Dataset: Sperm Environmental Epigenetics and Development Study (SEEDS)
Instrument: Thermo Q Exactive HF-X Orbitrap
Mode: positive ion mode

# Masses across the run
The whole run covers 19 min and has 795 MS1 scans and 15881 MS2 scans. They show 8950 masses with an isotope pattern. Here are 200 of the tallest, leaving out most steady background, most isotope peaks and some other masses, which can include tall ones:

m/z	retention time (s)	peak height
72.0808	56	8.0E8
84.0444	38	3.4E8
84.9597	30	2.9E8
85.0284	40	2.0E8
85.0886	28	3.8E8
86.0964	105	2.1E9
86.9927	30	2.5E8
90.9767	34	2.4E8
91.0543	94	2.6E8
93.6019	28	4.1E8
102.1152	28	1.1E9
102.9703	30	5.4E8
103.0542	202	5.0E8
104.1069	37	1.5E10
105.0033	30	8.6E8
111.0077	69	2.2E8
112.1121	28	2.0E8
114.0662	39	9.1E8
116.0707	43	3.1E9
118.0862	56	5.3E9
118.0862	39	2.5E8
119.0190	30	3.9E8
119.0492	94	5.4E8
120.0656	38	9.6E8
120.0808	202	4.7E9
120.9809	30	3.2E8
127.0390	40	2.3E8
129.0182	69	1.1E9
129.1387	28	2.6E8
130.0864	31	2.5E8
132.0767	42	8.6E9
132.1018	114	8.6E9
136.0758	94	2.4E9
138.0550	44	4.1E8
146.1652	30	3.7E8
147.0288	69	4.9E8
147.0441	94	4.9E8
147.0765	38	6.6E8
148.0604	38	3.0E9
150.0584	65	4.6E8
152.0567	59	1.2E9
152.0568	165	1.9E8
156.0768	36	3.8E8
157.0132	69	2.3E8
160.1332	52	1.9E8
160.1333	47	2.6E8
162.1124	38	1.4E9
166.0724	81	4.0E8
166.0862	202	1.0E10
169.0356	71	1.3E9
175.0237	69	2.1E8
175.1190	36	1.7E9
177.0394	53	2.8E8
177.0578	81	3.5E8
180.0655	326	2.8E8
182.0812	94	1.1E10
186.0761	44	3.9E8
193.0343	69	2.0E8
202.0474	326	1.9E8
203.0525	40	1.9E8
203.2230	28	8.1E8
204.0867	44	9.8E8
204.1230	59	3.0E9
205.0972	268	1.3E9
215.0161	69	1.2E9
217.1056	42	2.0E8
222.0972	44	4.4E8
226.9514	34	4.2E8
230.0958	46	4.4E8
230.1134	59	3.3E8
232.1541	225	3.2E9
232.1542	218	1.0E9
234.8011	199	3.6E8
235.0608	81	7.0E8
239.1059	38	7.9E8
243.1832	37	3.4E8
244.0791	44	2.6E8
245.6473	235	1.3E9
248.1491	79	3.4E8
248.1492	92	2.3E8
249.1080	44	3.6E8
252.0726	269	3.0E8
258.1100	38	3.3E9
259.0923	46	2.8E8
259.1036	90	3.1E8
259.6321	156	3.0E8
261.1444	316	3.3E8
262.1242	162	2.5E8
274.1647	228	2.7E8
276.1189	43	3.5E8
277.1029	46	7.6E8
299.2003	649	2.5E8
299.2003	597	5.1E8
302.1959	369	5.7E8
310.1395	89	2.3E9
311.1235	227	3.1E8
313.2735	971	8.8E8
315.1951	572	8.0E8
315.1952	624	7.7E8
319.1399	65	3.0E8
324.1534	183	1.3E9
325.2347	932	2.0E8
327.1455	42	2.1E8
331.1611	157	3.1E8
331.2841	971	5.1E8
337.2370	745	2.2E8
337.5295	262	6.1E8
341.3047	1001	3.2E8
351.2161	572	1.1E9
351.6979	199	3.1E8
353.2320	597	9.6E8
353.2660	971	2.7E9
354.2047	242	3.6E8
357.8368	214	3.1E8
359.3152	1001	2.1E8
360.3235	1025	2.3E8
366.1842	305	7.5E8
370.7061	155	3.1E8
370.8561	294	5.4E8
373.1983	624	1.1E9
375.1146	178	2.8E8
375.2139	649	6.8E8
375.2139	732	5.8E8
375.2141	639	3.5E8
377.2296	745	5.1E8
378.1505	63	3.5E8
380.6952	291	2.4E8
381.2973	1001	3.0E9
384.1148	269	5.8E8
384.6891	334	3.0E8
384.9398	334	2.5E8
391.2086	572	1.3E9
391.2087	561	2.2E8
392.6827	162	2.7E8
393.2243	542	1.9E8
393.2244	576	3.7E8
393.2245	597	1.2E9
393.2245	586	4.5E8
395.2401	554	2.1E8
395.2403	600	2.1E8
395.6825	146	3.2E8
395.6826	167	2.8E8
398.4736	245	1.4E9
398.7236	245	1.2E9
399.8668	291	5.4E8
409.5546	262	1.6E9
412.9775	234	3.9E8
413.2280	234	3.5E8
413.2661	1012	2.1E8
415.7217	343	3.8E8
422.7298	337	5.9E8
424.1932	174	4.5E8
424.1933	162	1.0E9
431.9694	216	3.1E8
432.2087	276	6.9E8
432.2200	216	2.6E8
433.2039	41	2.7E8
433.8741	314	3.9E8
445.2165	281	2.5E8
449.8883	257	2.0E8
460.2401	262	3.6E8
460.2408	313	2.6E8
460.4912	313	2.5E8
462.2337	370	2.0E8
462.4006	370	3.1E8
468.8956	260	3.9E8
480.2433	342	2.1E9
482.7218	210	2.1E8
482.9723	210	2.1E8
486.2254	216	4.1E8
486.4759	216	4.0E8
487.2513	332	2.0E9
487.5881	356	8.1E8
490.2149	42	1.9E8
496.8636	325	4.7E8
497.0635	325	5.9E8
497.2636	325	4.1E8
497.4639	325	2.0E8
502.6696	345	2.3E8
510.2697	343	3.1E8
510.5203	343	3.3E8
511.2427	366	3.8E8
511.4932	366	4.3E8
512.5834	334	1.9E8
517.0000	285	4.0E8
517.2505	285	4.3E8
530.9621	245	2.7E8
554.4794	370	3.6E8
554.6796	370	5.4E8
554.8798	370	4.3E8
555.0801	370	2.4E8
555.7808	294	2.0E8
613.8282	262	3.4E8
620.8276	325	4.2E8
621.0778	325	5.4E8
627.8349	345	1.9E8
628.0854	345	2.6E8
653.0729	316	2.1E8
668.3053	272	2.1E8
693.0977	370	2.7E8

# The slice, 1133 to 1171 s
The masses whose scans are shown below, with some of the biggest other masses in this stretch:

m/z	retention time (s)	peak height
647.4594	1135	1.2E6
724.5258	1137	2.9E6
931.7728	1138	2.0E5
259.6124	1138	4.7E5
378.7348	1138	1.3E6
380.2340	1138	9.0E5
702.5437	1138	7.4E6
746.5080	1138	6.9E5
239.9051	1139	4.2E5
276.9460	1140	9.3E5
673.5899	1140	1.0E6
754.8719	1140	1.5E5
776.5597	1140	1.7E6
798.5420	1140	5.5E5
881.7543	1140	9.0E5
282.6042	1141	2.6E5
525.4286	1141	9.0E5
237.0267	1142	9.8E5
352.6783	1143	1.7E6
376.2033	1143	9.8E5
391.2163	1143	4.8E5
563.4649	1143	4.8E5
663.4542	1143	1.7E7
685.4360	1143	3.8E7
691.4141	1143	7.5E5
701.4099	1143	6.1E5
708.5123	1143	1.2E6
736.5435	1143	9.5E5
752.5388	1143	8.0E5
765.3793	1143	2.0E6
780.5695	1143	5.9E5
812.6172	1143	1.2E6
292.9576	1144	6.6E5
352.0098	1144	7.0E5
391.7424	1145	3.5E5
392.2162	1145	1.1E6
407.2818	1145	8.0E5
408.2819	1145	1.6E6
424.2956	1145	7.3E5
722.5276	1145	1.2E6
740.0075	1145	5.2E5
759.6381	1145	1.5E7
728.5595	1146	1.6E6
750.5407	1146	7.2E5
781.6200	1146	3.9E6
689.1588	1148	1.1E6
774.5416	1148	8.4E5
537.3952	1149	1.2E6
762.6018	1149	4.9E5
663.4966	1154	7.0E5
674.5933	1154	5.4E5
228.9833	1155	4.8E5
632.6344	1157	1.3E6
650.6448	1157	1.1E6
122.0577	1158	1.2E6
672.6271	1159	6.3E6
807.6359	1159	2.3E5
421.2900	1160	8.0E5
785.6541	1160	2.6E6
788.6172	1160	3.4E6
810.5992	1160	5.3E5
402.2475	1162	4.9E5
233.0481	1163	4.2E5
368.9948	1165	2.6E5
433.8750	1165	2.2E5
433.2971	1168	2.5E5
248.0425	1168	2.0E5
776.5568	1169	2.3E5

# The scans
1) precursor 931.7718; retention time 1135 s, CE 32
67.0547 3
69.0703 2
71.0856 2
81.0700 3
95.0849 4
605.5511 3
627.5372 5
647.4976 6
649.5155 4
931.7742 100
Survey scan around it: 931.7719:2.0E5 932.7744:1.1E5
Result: Ion formula C59H104NaO6+; adduct and structure open.
Assigned peaks: 67.0547: C5H7+; 69.0703: C5H9+; 71.0856: C5H11+; 81.0700: C6H9+; 95.0849: C7H11+; 605.5511: C39H73O4+; 627.5372: C41H71O4+; 649.5155: C41H70NaO4+; 931.7742: C59H104NaO6+ precursor

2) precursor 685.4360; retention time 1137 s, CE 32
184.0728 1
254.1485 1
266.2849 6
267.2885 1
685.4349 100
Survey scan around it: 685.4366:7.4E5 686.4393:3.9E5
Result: Ion formula C42H63NaO4P+; adduct and structure open. This ion alone may not settle the call.

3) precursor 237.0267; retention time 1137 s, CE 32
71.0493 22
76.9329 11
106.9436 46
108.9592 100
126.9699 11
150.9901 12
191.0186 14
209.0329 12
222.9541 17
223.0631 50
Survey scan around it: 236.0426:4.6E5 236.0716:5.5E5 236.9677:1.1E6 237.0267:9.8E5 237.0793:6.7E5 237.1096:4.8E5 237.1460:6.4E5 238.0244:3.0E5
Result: Small ions: 71.0493 C4H7O+. The spectrum may be mixed.

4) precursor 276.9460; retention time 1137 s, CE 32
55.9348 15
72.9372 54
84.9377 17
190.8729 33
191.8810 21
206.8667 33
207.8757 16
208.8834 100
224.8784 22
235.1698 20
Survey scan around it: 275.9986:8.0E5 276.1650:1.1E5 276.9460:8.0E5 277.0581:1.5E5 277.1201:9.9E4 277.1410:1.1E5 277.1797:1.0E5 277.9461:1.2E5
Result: Reads as inorganic or metal-containing ion.

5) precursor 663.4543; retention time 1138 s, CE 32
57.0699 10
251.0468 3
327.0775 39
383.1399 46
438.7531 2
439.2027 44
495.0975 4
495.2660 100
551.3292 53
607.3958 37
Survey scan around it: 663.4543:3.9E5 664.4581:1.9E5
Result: Appears at about the same time as scan 2, and together they fit one molecule, C42H63O4P, as [M+Na]+ there and [M+H]+ here. Likely Tris(2,4-di-tert-butylphenyl)phosphate, CC(C)(C)c1ccc(OP(=O)(Oc2ccc(C(C)(C)C)cc2C(C)(C)C)Oc2ccc(C(C)(C)C)cc2C(C)(C)C)c(C(C)(C)C)c1 or a close isomer (C42H63O4P, [M+H]+). Class: Organic phosphoric acids and derivatives.
Candidates for C42H63O4P [M+H]+, with the chance of each: 0.46 Tris(2,4-di-tert-butylphenyl)phosphate, CC(C)(C)c1ccc(OP(=O)(Oc2ccc(C(C)(C)C)cc2C(C)(C)C)Oc2ccc(C(C)(C)C)cc2C(C)(C)C)c(C(C)(C)C)c1; 0.05 tris(3,5-ditert-butylphenyl) phosphate, CC(C)(C)c1cc(OP(=O)(Oc2cc(C(C)(C)C)cc(C(C)(C)C)c2)Oc2cc(C(C)(C)C)cc(C(C)(C)C)c2)cc(C(C)(C)C)c1; 0.05 tris[2-(2,4,4-trimethylpentan-2-yl)phenyl] phosphate, CC(C)(C)CC(C)(C)c1ccccc1OP(=O)(Oc1ccccc1C(C)(C)CC(C)(C)C)Oc1ccccc1C(C)(C)CC(C)(C)C; 0.44 something else
Assigned peaks: 57.0699: C4H9+; 327.0775: C18H16O4P+; 383.1399: C22H24O4P+; 439.2027: C26H32O4P+; 495.2660: C30H40O4P+; 551.3292: C34H48O4P+

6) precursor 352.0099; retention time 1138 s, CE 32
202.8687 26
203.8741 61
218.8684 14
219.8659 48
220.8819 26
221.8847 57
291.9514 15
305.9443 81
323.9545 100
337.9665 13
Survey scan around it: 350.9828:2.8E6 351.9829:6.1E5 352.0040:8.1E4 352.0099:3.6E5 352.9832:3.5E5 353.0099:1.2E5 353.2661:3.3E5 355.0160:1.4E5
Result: Reads as inorganic or metal-containing ion. The spectrum may be mixed.

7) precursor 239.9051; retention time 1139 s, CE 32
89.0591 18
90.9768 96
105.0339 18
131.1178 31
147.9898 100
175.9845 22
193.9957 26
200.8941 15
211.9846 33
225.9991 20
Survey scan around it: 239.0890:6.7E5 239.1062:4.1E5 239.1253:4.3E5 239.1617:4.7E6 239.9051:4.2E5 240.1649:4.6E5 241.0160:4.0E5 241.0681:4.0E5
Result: Not annotated. The spectrum may be mixed.

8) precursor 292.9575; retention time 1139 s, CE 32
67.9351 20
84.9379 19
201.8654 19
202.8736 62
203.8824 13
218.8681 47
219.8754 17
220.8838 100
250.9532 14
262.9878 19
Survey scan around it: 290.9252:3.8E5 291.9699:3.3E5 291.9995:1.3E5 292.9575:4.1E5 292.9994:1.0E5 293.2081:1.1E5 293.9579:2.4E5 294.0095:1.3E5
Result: Reads as inorganic or metal-containing ion.

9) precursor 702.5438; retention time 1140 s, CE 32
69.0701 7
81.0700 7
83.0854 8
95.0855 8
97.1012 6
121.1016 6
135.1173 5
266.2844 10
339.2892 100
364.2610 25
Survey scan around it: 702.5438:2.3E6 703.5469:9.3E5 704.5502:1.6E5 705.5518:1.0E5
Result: Ion formula C39H77NO7P+; adduct and structure open. Class: Glycerophospholipids.
Assigned peaks: 69.0701: C5H9+; 81.0700: C6H9+; 83.0854: C6H11+; 95.0855: C7H11+; 97.1012: C7H13+; 121.1016: C9H13+; 135.1173: C10H15+; 266.2844: C18H36N+; 339.2892: C21H39O3+; 364.2610: C18H39NO4P+

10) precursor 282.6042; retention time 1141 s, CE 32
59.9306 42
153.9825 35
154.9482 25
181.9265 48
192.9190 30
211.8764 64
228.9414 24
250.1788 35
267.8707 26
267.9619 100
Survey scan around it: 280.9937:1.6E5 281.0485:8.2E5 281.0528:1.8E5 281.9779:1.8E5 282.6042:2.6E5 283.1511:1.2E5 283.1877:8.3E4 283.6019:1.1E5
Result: Reads as inorganic or metal-containing ion. The spectrum may be mixed.

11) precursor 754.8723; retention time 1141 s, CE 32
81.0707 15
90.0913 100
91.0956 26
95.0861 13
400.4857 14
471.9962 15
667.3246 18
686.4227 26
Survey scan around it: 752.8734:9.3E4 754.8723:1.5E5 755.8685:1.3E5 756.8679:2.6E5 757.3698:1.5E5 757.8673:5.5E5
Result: Small ions: 95.0861 C7H11+, 90.0913 C4H12NO+.

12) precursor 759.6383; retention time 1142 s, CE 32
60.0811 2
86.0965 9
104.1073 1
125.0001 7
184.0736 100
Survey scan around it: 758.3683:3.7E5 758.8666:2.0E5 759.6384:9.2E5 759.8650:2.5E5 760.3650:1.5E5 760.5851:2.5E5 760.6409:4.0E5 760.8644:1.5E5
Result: SM 38:1;O2, C43H87N2O6P, [M+H]+; sphingomyelin by its class-specific fragments. Only the total of carbons and double bonds is known.
Assigned peaks: 86.0965: C5H12N+; 125.0001: C2H6O4P+; 184.0736: C5H15NO4P+

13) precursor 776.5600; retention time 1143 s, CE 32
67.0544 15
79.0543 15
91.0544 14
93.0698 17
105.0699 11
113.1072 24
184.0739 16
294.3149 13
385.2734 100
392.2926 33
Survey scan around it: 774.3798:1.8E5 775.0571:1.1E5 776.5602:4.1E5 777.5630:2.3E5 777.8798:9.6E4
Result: Ion formula C45H79NO7P+; adduct and structure open.
Assigned peaks: 67.0544: C5H7+; 79.0543: C6H7+; 91.0544: C7H7+; 93.0698: C7H9+; 105.0699: C8H9+; 184.0739: C5H15NO4P+; 294.3149: C20H40N+; 385.2734: C25H37O3+; 392.2926: C20H43NO4P+

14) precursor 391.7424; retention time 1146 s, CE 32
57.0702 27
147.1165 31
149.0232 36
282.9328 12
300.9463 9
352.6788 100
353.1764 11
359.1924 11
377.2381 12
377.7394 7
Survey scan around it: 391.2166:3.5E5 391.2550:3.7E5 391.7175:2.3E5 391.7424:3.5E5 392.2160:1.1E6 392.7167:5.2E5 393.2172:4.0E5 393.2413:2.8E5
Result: Small ions: 147.1165 C11H15+, 57.0702 C4H9+. The spectrum may be mixed.

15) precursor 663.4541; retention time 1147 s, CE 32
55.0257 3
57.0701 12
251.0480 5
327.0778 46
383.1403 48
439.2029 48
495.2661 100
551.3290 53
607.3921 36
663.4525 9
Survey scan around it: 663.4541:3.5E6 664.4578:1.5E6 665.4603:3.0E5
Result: Comes out with scan 2, and the two masses fit one molecule, C42H63O4P, as [M+Na]+ there and [M+H]+ here. That would make the ion C42H64O4P+.
Assigned peaks: 57.0701: C4H9+; 327.0778: C18H16O4P+; 383.1403: C22H24O4P+; 439.2029: C26H32O4P+; 495.2661: C30H40O4P+; 551.3290: C34H48O4P+; 607.3921: C38H56O4P+; 663.4525: C42H64O4P+ precursor

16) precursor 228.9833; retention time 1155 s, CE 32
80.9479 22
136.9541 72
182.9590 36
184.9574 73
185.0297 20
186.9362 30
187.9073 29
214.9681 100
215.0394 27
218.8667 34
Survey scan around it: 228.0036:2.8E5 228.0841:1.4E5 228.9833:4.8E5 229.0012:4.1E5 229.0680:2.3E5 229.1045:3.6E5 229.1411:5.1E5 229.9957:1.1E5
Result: Reads as inorganic or metal-containing ion. The spectrum may be mixed.

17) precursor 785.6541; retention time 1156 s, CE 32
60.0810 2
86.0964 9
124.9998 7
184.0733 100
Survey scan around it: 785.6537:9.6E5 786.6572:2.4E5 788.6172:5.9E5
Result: Lipid SM 40:2;O2 (C45H89N2O6P, [M+H]+); chains and positions are not fixed.
Assigned peaks: 86.0964: C5H12N+; 124.9998: C2H6O4P+; 184.0733: C5H15NO4P+

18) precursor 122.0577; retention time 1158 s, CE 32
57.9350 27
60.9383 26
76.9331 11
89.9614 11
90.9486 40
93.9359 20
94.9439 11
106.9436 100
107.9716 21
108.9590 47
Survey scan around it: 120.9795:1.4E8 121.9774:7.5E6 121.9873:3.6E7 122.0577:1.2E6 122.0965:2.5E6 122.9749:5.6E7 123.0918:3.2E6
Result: Reads as inorganic or metal-containing ion. The spectrum may be mixed.

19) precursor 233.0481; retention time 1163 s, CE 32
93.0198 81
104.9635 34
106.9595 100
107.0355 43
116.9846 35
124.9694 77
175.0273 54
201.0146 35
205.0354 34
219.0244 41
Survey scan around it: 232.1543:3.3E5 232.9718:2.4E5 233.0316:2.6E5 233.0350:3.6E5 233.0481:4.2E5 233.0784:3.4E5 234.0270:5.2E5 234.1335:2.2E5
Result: Small ions: 107.0355 C4H3N4+. The spectrum may be mixed.

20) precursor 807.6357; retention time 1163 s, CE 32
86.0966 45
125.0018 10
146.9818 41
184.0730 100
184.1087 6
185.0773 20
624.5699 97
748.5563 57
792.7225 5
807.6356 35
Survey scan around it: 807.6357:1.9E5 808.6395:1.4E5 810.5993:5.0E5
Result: Elutes with scan 17, and the two masses fit one molecule, C45H89N2O6P, as [M+H]+ there and [M+Na]+ here. So this ion is probably C45H89N2NaO6P+.
Assigned peaks: 86.0966: C5H12N+; 146.9818: C2H5NaO4P+; 807.6356: C45H89N2NaO6P+ precursor

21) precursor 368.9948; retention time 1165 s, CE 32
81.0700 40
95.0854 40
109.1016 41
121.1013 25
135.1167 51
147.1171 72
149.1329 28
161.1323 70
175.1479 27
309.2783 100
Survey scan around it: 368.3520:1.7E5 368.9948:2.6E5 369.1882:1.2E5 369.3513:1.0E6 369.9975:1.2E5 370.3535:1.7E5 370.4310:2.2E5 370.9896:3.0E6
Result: Small ions: 161.1323 C12H17+, 149.1329 C11H17+, 147.1171 C11H15+, 135.1167 C10H15+, 121.1013 C9H13+, 109.1016 C8H13+, 95.0854 C7H11+, 81.0700 C6H9+. The spectrum may be mixed.

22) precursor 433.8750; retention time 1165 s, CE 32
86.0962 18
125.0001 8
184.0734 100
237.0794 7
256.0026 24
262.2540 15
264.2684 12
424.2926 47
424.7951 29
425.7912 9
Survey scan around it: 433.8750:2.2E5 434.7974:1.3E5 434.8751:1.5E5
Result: Small ions: 86.0962 C5H12N+.

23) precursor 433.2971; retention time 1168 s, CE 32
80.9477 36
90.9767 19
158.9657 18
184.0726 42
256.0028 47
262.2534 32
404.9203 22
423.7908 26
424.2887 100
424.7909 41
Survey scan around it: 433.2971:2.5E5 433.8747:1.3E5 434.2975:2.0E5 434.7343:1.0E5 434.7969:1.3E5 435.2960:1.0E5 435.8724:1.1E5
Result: Unassigned.

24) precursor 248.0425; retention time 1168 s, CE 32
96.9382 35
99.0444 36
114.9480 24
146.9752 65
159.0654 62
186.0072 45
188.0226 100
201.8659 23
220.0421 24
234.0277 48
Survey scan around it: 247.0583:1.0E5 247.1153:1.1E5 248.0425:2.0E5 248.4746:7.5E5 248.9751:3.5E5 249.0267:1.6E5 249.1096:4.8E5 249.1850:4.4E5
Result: Mass differences fit C2H4O2 to 188.0226. Small ions: 159.0654 C7H11O4+, 99.0444 C5H7O2+. The spectrum may be mixed.

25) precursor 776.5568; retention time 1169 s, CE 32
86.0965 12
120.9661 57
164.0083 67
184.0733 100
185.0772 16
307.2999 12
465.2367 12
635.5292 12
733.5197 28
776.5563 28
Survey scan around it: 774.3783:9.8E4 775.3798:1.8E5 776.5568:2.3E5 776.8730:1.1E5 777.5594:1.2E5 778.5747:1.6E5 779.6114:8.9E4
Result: Best ion formula, uncertain: C43H80NNaO7P+.
Assigned peaks: 86.0965: C5H12N+; 164.0083: C2H8NNaO4P+; 307.2999: C21H39O+; 465.2367: C23H39NaO6P+; 776.5563: C43H80NNaO7P+ precursor

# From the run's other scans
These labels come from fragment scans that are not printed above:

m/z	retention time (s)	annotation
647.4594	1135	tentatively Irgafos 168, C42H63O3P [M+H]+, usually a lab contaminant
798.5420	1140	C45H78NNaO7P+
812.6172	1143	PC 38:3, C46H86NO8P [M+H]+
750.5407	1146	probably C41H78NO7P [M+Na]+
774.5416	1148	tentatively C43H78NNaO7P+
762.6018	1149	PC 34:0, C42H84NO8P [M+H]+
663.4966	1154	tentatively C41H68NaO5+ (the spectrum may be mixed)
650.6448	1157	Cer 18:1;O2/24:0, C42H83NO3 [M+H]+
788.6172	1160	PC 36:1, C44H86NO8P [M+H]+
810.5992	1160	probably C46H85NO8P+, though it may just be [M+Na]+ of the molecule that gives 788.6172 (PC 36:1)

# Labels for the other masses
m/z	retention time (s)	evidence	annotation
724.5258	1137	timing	probably [M+Na]+ of the molecule that gives 702.5437 (C39H76NO7P)
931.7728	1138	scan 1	C59H104NaO6+
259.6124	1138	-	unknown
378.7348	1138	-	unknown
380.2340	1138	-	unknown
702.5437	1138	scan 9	C39H77NO7P+, which with 724.5258 and 746.5080 fits [M+H]+ of C39H76NO7P
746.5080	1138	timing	probably [M+2Na-H]+ of the molecule that gives 702.5437 (C39H76NO7P)
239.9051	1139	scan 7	unknown
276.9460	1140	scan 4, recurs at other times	probably an inorganic or metal-containing ion (perhaps background, or a peak's tail)
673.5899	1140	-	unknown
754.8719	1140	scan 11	unknown
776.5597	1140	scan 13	C45H79NO7P+
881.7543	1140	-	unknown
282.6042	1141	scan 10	probably an inorganic or metal-containing ion
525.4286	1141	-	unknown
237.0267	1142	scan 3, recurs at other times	unknown (perhaps background, or a peak's tail)
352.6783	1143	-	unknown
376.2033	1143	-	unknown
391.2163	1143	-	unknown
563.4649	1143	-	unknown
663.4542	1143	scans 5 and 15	likely Tris(2,4-di-tert-butylphenyl)phosphate or an isomer, C42H63O4P [M+H]+, usually a lab contaminant
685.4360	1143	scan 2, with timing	probably [M+Na]+ of the molecule that gives 663.4542 (likely Tris(2,4-di-tert-butylphenyl)phosphate or an isomer), usually a lab contaminant
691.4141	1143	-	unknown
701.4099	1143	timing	probably [M+K]+ of the molecule that gives 663.4542 (likely Tris(2,4-di-tert-butylphenyl)phosphate or an isomer), usually a lab contaminant
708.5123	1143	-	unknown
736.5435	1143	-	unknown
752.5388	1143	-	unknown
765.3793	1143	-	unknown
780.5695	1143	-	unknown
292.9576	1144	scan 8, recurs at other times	probably an inorganic or metal-containing ion (perhaps background, or a peak's tail)
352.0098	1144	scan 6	probably an inorganic or metal-containing ion
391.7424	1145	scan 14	unknown
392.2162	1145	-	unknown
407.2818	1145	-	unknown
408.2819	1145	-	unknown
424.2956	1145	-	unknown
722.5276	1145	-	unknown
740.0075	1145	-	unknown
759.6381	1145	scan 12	SM 38:1;O2, C43H87N2O6P [M+H]+
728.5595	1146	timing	probably [M+H]+ of the molecule that gives 750.5407 (C41H78NO7P)
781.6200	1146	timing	probably [M+Na]+ of the molecule that gives 759.6381 (SM 38:1;O2)
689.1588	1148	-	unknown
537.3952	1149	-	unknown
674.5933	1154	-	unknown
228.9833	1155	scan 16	probably an inorganic or metal-containing ion
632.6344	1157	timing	probably [M+H-H2O]+ of the molecule that gives 650.6448 (Cer 18:1;O2/24:0)
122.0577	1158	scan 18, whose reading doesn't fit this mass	unknown
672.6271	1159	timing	probably [M+Na]+ of the molecule that gives 650.6448 (Cer 18:1;O2/24:0)
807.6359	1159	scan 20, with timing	probably [M+Na]+ of the molecule that gives 785.6541 (SM 40:2;O2)
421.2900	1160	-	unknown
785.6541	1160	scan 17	SM 40:2;O2, C45H89N2O6P [M+H]+
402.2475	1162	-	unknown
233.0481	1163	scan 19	unknown
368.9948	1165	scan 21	unknown
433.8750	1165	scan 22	unknown
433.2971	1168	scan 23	unknown
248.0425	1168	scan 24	unknown
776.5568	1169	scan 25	tentatively C43H80NNaO7P+

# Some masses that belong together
- At 1138 s, 3 masses probably come from one molecule, C39H76NO7P: 702.5437 [M+H]+, 724.5258 [M+Na]+ and 746.5080 [M+2Na-H]+.
- At 1143 s, 3 masses probably come from one molecule, likely Tris(2,4-di-tert-butylphenyl)phosphate or an isomer (C42H63O4P), usually a lab contaminant: 663.4542 [M+H]+, 685.4360 [M+Na]+ and 701.4099 [M+K]+.
- At 1145 s, 2 masses probably come from one molecule, SM 38:1;O2 (C43H87N2O6P): 759.6381 [M+H]+ and 781.6200 [M+Na]+.
- At 1146 s, 2 masses probably come from one molecule, C41H78NO7P: 750.5407 [M+Na]+ and 728.5595 [M+H]+.
- At 1157 s, 3 masses probably come from one molecule, Cer 18:1;O2/24:0 (C42H83NO3): 650.6448 [M+H]+, 672.6271 [M+Na]+ and 632.6344 [M+H-H2O]+.
- At 1160 s, 2 masses probably come from one molecule, SM 40:2;O2 (C45H89N2O6P): 785.6541 [M+H]+ and 807.6359 [M+Na]+.